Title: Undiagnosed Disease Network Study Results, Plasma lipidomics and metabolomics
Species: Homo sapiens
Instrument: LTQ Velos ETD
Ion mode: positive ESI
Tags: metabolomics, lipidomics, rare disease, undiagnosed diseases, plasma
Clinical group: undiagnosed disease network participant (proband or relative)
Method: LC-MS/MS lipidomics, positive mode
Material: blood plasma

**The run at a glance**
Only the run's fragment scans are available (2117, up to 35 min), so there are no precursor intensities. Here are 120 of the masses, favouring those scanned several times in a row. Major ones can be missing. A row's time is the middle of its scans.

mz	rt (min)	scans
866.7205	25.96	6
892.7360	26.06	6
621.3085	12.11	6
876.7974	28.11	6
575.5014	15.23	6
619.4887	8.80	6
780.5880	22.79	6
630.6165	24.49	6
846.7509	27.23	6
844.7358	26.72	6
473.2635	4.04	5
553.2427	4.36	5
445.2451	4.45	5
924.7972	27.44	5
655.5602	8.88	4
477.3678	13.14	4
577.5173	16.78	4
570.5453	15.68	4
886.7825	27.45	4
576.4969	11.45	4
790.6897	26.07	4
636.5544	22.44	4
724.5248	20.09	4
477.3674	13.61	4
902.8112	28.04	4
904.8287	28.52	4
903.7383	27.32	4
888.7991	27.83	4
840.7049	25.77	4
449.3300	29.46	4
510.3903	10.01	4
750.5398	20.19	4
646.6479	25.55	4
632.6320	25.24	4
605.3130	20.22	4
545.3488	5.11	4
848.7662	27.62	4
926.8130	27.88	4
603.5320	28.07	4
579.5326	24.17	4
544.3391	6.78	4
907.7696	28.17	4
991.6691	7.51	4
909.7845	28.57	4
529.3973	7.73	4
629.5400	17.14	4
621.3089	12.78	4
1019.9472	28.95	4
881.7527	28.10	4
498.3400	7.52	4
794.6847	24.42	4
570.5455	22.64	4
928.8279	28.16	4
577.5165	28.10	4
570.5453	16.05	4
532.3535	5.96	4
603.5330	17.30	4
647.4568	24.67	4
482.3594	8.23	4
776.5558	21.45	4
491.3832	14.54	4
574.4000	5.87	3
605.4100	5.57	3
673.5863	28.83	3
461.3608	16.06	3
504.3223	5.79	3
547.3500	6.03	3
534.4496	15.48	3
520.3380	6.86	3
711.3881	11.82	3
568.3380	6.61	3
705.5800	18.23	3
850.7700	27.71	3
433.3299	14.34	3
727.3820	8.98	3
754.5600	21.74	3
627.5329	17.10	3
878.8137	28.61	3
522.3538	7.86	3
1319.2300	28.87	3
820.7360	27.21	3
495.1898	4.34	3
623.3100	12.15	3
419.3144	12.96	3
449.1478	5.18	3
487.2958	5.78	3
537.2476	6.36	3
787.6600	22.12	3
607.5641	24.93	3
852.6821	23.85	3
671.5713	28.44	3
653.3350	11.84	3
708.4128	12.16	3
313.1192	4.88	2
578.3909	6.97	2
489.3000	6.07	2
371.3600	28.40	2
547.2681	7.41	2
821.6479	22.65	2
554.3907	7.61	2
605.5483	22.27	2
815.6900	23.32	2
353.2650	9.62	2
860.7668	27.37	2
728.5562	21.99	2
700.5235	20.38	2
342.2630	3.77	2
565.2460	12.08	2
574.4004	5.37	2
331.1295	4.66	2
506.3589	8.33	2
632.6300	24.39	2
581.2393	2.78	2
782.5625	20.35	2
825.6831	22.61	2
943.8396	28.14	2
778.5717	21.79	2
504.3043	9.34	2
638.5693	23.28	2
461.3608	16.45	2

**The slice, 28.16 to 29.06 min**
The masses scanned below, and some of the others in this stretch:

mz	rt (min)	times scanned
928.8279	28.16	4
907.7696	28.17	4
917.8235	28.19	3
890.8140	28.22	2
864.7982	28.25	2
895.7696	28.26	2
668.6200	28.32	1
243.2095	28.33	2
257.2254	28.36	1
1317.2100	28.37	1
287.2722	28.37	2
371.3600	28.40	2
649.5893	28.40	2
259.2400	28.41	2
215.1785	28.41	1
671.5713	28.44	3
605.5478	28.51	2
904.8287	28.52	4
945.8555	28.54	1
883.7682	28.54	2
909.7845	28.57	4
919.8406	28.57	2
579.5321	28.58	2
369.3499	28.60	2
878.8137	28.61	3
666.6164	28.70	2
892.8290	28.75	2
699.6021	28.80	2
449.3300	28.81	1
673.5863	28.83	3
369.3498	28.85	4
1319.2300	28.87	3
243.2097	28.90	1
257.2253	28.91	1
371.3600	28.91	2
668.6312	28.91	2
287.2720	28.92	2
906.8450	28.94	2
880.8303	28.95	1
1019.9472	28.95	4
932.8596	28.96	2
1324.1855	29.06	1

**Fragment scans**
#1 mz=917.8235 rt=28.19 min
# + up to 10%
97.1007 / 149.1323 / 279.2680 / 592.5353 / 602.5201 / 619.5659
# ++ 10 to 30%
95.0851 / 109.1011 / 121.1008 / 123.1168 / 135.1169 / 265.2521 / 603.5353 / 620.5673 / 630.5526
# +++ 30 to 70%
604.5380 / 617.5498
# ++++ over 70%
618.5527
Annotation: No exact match. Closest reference: TG 53:3 ([M+NH4]+ 888.8015), shifted by +29.0265 (+CH3N). Likely C57H105NO6, observed as [M+NH4]+. The formula is firmer than the structure.
Annotated peaks: m/z 95.0851 C7H11+; m/z 97.1007 C7H13+; m/z 109.1011 C8H13+; m/z 121.1008 C9H13+; m/z 123.1168 C9H15+; m/z 135.1169 C10H15+; m/z 149.1323 C11H17+; m/z 265.2521 C18H33O+; m/z 279.2680 C19H35O+; m/z 603.5353 C39H71O4+; m/z 617.5498 C40H73O4+

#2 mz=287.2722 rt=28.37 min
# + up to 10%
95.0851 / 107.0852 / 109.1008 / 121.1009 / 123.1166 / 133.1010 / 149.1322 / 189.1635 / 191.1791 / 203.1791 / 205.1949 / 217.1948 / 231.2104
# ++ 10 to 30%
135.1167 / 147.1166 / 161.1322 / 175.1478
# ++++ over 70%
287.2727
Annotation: Composition C21H35+; not identified further. Confidence 0.99.
Annotated peaks: m/z 95.0851 C7H11+ (loss of C14H24); m/z 107.0852 C8H11+ (loss of C13H24); m/z 109.1008 C8H13+ (loss of C13H22); m/z 121.1009 C9H13+ (loss of C12H22); m/z 123.1166 C9H15+ (loss of C12H20); m/z 133.1010 C10H13+ (loss of C11H22); m/z 135.1167 C10H15+ (loss of C11H20); m/z 147.1166 C11H15+ (loss of C10H20); m/z 149.1322 C11H17+ (loss of C10H18); m/z 161.1322 C12H17+ (loss of C9H18); m/z 175.1478 C13H19+ (loss of C8H16); m/z 189.1635 C14H21+ (loss of C7H14); m/z 191.1791 C14H23+ (loss of C7H12); m/z 203.1791 C15H23+ (loss of C6H12); m/z 205.1949 C15H25+ (loss of C6H10); m/z 217.1948 C16H25+ (loss of C5H10); m/z 231.2104 C17H27+ (loss of C4H8); m/z 287.2727 C21H35+ precursor

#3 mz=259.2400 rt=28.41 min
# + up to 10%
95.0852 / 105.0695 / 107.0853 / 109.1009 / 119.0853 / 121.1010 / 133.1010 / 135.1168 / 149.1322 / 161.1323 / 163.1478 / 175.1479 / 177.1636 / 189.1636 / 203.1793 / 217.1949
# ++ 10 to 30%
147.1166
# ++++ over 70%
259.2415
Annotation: Composition C19H31+; not identified further. Confidence 0.95.
Annotated peaks: m/z 95.0852 C7H11+ (loss of C12H20); m/z 105.0695 C8H9+ (loss of C11H22); m/z 107.0853 C8H11+ (loss of C11H20); m/z 109.1009 C8H13+ (loss of C11H18); m/z 119.0853 C9H11+ (loss of C10H20); m/z 121.1010 C9H13+ (loss of C10H18); m/z 133.1010 C10H13+ (loss of C9H18); m/z 135.1168 C10H15+ (loss of C9H16); m/z 147.1166 C11H15+ (loss of C8H16); m/z 149.1322 C11H17+ (loss of C8H14); m/z 161.1323 C12H17+ (loss of C7H14); m/z 163.1478 C12H19+ (loss of C7H12); m/z 175.1479 C13H19+ (loss of C6H12); m/z 177.1636 C13H21+ (loss of C6H10); m/z 189.1636 C14H21+ (loss of C5H10); m/z 203.1793 C15H23+ (loss of C4H8); m/z 217.1949 C16H25+ (loss of C3H6); m/z 259.2415 C19H31+ precursor

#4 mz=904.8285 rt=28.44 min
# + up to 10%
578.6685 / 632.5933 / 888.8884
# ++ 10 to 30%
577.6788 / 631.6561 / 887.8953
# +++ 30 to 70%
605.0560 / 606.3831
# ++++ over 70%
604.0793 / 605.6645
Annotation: Tentative composition C57H110NO6+. Some main peaks are unassigned, so the spectrum may be mixed.

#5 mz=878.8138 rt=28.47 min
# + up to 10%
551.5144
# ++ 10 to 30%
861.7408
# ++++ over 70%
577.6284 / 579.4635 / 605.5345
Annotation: Tentative composition C55H108NO6+. Confidence 0.81. Class: Glycerolipids. A better scan would help confirm this.
Annotated peaks: m/z 577.6284 C40H81O+; m/z 605.5345 C38H71NO4+•

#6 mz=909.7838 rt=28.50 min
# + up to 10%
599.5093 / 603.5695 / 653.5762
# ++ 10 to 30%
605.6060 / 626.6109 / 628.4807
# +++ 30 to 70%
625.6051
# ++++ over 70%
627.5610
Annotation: Composition C57H106NaO6+; not identified further. A better scan would help confirm this.

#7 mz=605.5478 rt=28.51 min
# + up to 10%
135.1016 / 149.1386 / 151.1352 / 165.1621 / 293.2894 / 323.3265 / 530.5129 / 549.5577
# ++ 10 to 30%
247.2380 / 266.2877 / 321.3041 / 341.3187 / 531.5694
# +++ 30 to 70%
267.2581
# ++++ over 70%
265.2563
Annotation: Tentative composition C39H73O4+.

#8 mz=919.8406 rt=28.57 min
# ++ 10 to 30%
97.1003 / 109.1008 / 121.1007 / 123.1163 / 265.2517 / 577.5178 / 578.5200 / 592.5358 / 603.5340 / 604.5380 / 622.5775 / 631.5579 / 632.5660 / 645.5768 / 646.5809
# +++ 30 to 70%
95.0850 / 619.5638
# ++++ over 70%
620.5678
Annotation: Composition C57H111N2O6+; not identified further. This ion alone may not settle the call. Confidence 0.95.
Annotated peaks: m/z 95.0850 C7H11+; m/z 97.1003 C7H13+; m/z 109.1008 C8H13+; m/z 121.1007 C9H13+; m/z 123.1163 C9H15+; m/z 265.2517 C18H33O+; m/z 577.5178 C37H69O4+; m/z 603.5340 C39H71O4+; m/z 619.5638 C40H75O4+; m/z 622.5775 C39H76NO4+; m/z 645.5768 C37H77N2O6+

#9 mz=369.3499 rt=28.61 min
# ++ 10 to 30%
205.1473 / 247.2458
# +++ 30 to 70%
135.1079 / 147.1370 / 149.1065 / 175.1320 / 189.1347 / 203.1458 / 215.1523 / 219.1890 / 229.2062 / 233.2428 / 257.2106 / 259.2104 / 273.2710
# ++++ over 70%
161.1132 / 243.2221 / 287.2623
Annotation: Composition C27H45+; not identified further. A better scan would help confirm this. Some main peaks are unassigned, so the spectrum may be mixed.

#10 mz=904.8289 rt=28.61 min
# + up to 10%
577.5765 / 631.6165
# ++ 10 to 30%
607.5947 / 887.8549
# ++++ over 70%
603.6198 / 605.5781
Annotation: Tentative composition C57H110NO6+. A better scan would help confirm this.

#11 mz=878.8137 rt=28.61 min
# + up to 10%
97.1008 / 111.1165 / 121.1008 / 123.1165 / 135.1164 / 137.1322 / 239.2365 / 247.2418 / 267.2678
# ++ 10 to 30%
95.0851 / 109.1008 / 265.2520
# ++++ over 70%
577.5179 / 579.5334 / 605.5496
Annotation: Level 3: TG 52:1 | C55H104O6 | [M+NH4]+.
Annotated peaks: m/z 95.0851 C7H11+; m/z 97.1008 C7H13+; m/z 109.1008 C8H13+; m/z 111.1165 C8H15+; m/z 121.1008 C9H13+; m/z 123.1165 C9H15+; m/z 135.1164 C10H15+; m/z 137.1322 C10H17+; m/z 239.2365 C16H31O+; m/z 247.2418 C18H31+; m/z 265.2520 C18H33O+; m/z 267.2678 C18H35O+; m/z 577.5179 C37H69O4+; m/z 579.5334 C37H71O4+; m/z 605.5496 C39H73O4+

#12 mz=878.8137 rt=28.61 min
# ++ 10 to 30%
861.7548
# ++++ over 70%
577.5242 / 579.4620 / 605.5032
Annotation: Tentative composition C55H108NO6+. Some main peaks are unassigned, so the spectrum may be mixed.

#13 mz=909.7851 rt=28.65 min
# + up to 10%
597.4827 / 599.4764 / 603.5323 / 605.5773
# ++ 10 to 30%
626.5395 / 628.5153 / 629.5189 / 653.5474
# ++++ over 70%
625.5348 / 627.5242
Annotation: Composition C57H106NaO6+; not identified further. A better scan would help confirm this.

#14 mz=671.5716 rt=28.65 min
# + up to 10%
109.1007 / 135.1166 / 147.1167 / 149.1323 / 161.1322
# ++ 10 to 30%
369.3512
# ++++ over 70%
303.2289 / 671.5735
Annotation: A weak lead: CE 18:2, C45H76O2, [M+Na]+. Confidence 0.58.
Annotated peaks: m/z 109.1007 C8H13+; m/z 135.1166 C10H15+; m/z 147.1167 C11H15+; m/z 149.1323 C11H17+; m/z 161.1322 C12H17+; m/z 303.2289 C18H32NaO2+; m/z 369.3512 C27H45+; m/z 671.5735 C45H76NaO2+ precursor

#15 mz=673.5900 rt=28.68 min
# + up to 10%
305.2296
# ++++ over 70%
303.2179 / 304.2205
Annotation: Tentative composition C45H78NaO2+. A better scan would help confirm this.

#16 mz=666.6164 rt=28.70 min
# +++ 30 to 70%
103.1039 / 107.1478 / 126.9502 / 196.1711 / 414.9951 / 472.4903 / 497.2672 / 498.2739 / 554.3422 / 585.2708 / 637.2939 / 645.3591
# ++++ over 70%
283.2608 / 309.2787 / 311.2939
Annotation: Tentative composition C45H80NO2+. A better scan would help confirm this.

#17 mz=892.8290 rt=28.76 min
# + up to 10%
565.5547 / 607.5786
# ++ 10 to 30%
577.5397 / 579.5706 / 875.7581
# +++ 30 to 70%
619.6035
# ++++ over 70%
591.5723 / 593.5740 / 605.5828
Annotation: Tentative composition C56H110NO6+. A better scan would help confirm this.

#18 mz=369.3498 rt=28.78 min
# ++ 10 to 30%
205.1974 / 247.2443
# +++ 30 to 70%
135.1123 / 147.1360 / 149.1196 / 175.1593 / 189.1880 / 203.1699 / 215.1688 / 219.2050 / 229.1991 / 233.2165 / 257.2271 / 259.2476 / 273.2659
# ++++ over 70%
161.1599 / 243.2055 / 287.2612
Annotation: Tentative composition C27H45+. A better scan would help confirm this. Some main peaks are unassigned, so the spectrum may be mixed.

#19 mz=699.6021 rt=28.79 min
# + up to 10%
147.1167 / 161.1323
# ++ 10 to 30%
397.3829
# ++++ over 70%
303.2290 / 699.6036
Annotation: [M+Na]+ of C47H80O2; probably SE 29:1/18:2, CCCCCC=CCC=CCCCCCCCC(=O)OC1CCC2(C)C(=CCC3C2CCC2(C)C(C(C)CCC(CC)C(C)C)CCC32)C1 or a near isomer. Confidence 0.79.
Annotated peaks: m/z 147.1167 C11H15+; m/z 161.1323 C12H17+; m/z 303.2290 C18H32NaO2+; m/z 397.3829 C29H49+; m/z 699.6036 C47H80NaO2+ precursor

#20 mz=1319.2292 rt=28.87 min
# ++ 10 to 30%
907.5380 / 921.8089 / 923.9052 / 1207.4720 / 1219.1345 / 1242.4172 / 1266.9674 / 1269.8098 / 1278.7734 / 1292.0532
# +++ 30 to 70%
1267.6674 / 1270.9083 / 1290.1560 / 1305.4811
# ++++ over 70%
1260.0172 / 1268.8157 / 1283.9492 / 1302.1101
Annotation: Composition C90H160NO4+; not identified further. This ion alone may not settle the call. Some main peaks are unassigned, so the spectrum may be mixed.

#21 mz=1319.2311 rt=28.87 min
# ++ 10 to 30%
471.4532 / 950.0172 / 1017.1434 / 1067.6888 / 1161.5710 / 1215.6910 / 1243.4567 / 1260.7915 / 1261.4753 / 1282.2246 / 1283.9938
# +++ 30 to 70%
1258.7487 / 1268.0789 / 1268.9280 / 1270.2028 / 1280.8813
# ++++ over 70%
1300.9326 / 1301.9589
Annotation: Composition C90H160NO4+; not identified further. This ion alone may not settle the call. Some main peaks are unassigned, so the spectrum may be mixed.

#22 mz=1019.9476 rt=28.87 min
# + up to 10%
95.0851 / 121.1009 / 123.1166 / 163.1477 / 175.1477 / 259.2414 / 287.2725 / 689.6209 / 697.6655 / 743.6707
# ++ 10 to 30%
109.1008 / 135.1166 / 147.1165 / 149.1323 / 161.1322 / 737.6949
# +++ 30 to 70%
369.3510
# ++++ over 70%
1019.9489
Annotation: C72H123O2+; most likely C72H122O2 as [M+H]+. No structure assigned. A better scan would help confirm this. Confidence 0.71.
Annotated peaks: m/z 95.0851 C7H11+; m/z 109.1008 C8H13+; m/z 121.1009 C9H13+; m/z 123.1166 C9H15+; m/z 135.1166 C10H15+; m/z 147.1165 C11H15+; m/z 149.1323 C11H17+; m/z 161.1322 C12H17+; m/z 163.1477 C12H19+; m/z 175.1477 C13H19+; m/z 259.2414 C19H31+; m/z 287.2725 C21H35+; m/z 369.3510 C27H45+; m/z 689.6209 C48H81O2+; m/z 697.6655 C51H85+; m/z 737.6949 C54H89+; m/z 743.6707 C52H87O2+; m/z 1019.9489 C72H123O2+ precursor
Ranked candidates for C72H122O2 [M+H]+: CC(C)CCCC(C)C1CCC2C3CC=C4CC(CCCCCCCCC=CCCCCCCCC(=O)OC5CCC6(C)C(=CCC7C6CCC6(C)C(C(C)CCCC(C)C)CCC76)C5)CCC4(C)C3CCC12C: 0.25; not listed: 0.75

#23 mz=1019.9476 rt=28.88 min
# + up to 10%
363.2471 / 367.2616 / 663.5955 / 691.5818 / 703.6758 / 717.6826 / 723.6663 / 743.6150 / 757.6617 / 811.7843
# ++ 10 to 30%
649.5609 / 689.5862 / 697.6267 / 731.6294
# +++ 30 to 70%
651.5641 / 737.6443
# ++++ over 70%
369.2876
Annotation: Tentative composition C72H123O2+. A better scan would help confirm this. Some main peaks are unassigned, so the spectrum may be mixed.

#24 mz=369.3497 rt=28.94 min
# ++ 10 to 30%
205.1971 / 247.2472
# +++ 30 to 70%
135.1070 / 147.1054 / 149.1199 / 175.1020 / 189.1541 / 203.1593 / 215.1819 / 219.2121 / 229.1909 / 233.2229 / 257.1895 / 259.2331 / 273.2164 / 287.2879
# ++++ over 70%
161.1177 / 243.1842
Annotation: Composition C27H45+; not identified further. A better scan would help confirm this. Some main peaks are unassigned, so the spectrum may be mixed.

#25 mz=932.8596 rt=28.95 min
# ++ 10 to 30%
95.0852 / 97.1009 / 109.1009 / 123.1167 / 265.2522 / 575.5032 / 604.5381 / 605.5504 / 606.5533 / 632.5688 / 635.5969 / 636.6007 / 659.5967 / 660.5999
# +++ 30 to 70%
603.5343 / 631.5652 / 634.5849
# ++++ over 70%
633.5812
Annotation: Lipid: TG 56:2 (C59H110O6, [M+NH4]+). Only the total of carbons and double bonds is known.
Annotated peaks: m/z 95.0852 C7H11+; m/z 97.1009 C7H13+; m/z 109.1009 C8H13+; m/z 123.1167 C9H15+; m/z 265.2522 C18H33O+; m/z 575.5032 C37H67O4+; m/z 603.5343 C39H71O4+; m/z 605.5504 C39H73O4+; m/z 631.5652 C41H75O4+; m/z 633.5812 C41H77O4+; m/z 635.5969 C41H79O4+; m/z 659.5967 C43H79O4+

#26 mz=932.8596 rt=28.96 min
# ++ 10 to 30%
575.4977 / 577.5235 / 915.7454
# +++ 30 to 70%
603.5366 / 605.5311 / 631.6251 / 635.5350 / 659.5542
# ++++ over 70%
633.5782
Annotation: Composition C59H114NO6+; not identified further.

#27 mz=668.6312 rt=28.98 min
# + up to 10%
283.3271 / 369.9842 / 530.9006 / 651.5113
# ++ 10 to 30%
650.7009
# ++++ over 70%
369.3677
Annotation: Composition C45H82NO2+; not identified further. A better scan would help confirm this. Some main peaks are unassigned, so the spectrum may be mixed.

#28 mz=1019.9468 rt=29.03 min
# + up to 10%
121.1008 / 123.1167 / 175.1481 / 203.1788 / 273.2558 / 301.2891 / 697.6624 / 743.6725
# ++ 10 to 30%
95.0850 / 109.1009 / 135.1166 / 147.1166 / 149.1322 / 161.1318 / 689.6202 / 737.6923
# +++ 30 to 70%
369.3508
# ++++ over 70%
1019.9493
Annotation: C72H123O2+; most likely C72H122O2 as [M+H]+. No structure assigned. A better scan would help confirm this. Confidence 0.71.
Annotated peaks: m/z 95.0850 C7H11+; m/z 109.1009 C8H13+; m/z 121.1008 C9H13+; m/z 123.1167 C9H15+; m/z 135.1166 C10H15+; m/z 147.1166 C11H15+; m/z 149.1322 C11H17+; m/z 161.1318 C12H17+; m/z 175.1481 C13H19+; m/z 203.1788 C15H23+; m/z 301.2891 C22H37+; m/z 369.3508 C27H45+; m/z 689.6202 C48H81O2+; m/z 697.6624 C51H85+; m/z 737.6923 C54H89+; m/z 1019.9493 C72H123O2+ precursor
Ranked candidates for C72H122O2 [M+H]+: CC(C)CCCC(C)C1CCC2C3CC=C4CC(CCCCCCCCC=CCCCCCCCC(=O)OC5CCC6(C)C(=CCC7C6CCC6(C)C(C(C)CCCC(C)C)CCC76)C5)CCC4(C)C3CCC12C: 0.25; not listed: 0.75

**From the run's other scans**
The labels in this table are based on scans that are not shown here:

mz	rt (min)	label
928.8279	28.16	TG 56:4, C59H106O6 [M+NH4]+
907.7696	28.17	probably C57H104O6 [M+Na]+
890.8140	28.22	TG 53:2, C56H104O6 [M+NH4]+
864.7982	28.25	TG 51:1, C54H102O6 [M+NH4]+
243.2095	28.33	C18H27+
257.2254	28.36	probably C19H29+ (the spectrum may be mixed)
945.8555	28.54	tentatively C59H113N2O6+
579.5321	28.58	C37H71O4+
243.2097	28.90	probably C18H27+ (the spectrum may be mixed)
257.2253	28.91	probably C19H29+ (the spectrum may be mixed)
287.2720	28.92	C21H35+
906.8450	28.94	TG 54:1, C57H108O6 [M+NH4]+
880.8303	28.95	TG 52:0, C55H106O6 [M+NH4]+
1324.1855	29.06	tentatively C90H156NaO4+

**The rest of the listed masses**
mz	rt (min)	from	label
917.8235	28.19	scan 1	probably C57H105NO6 [M+NH4]+
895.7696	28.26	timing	probably [M+Na]+ of the molecule that gives 890.8140 (TG 53:2)
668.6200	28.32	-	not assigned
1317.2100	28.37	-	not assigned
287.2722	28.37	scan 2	C21H35+
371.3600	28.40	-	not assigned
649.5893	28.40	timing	probably [M+H]+ of the molecule that gives 671.5713 (tentatively CE 18:2)
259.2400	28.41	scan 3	C19H31+
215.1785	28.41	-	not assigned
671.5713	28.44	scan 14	tentatively CE 18:2, C45H76O2 [M+Na]+
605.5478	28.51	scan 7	tentatively C39H73O4+
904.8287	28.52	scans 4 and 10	tentatively C57H110NO6+ (the spectrum may be mixed)
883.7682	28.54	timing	probably [M+Na]+ of the molecule that gives 878.8137 (TG 52:1)
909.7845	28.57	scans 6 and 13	probably C57H106NaO6+
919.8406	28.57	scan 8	probably C57H111N2O6+
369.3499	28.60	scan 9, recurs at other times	probably C27H45+ (the spectrum may be mixed) (perhaps background, or a peak's tail)
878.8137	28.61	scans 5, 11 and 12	TG 52:1, C55H104O6 [M+NH4]+
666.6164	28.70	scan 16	tentatively C45H80NO2+
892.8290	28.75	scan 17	tentatively C56H110NO6+
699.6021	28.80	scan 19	likely SE 29:1/18:2 or an isomer, C47H80O2 [M+Na]+
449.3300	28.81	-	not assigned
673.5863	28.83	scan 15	tentatively C45H78NaO2+
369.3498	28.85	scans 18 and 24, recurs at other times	tentatively C27H45+ (the spectrum may be mixed) (perhaps background, or a peak's tail)
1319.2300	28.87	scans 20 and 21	probably C90H160NO4+ (the spectrum may be mixed)
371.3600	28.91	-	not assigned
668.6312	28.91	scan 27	probably C45H82NO2+ (the spectrum may be mixed)
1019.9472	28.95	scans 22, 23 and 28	probably C72H122O2 [M+H]+
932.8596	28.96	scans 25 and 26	TG 56:2, C59H110O6 [M+NH4]+

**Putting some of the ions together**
- At 28.22 min, 2 masses probably come from one molecule, TG 53:2 (C56H104O6): 890.8140 [M+NH4]+ and 895.7696 [M+Na]+.
- At 28.44 min, 2 masses probably come from one molecule, tentatively CE 18:2 (C45H76O2): 671.5713 [M+Na]+ and 649.5893 [M+H]+.
- At 28.61 min, 2 masses probably come from one molecule, TG 52:1 (C55H104O6): 878.8137 [M+NH4]+ and 883.7682 [M+Na]+.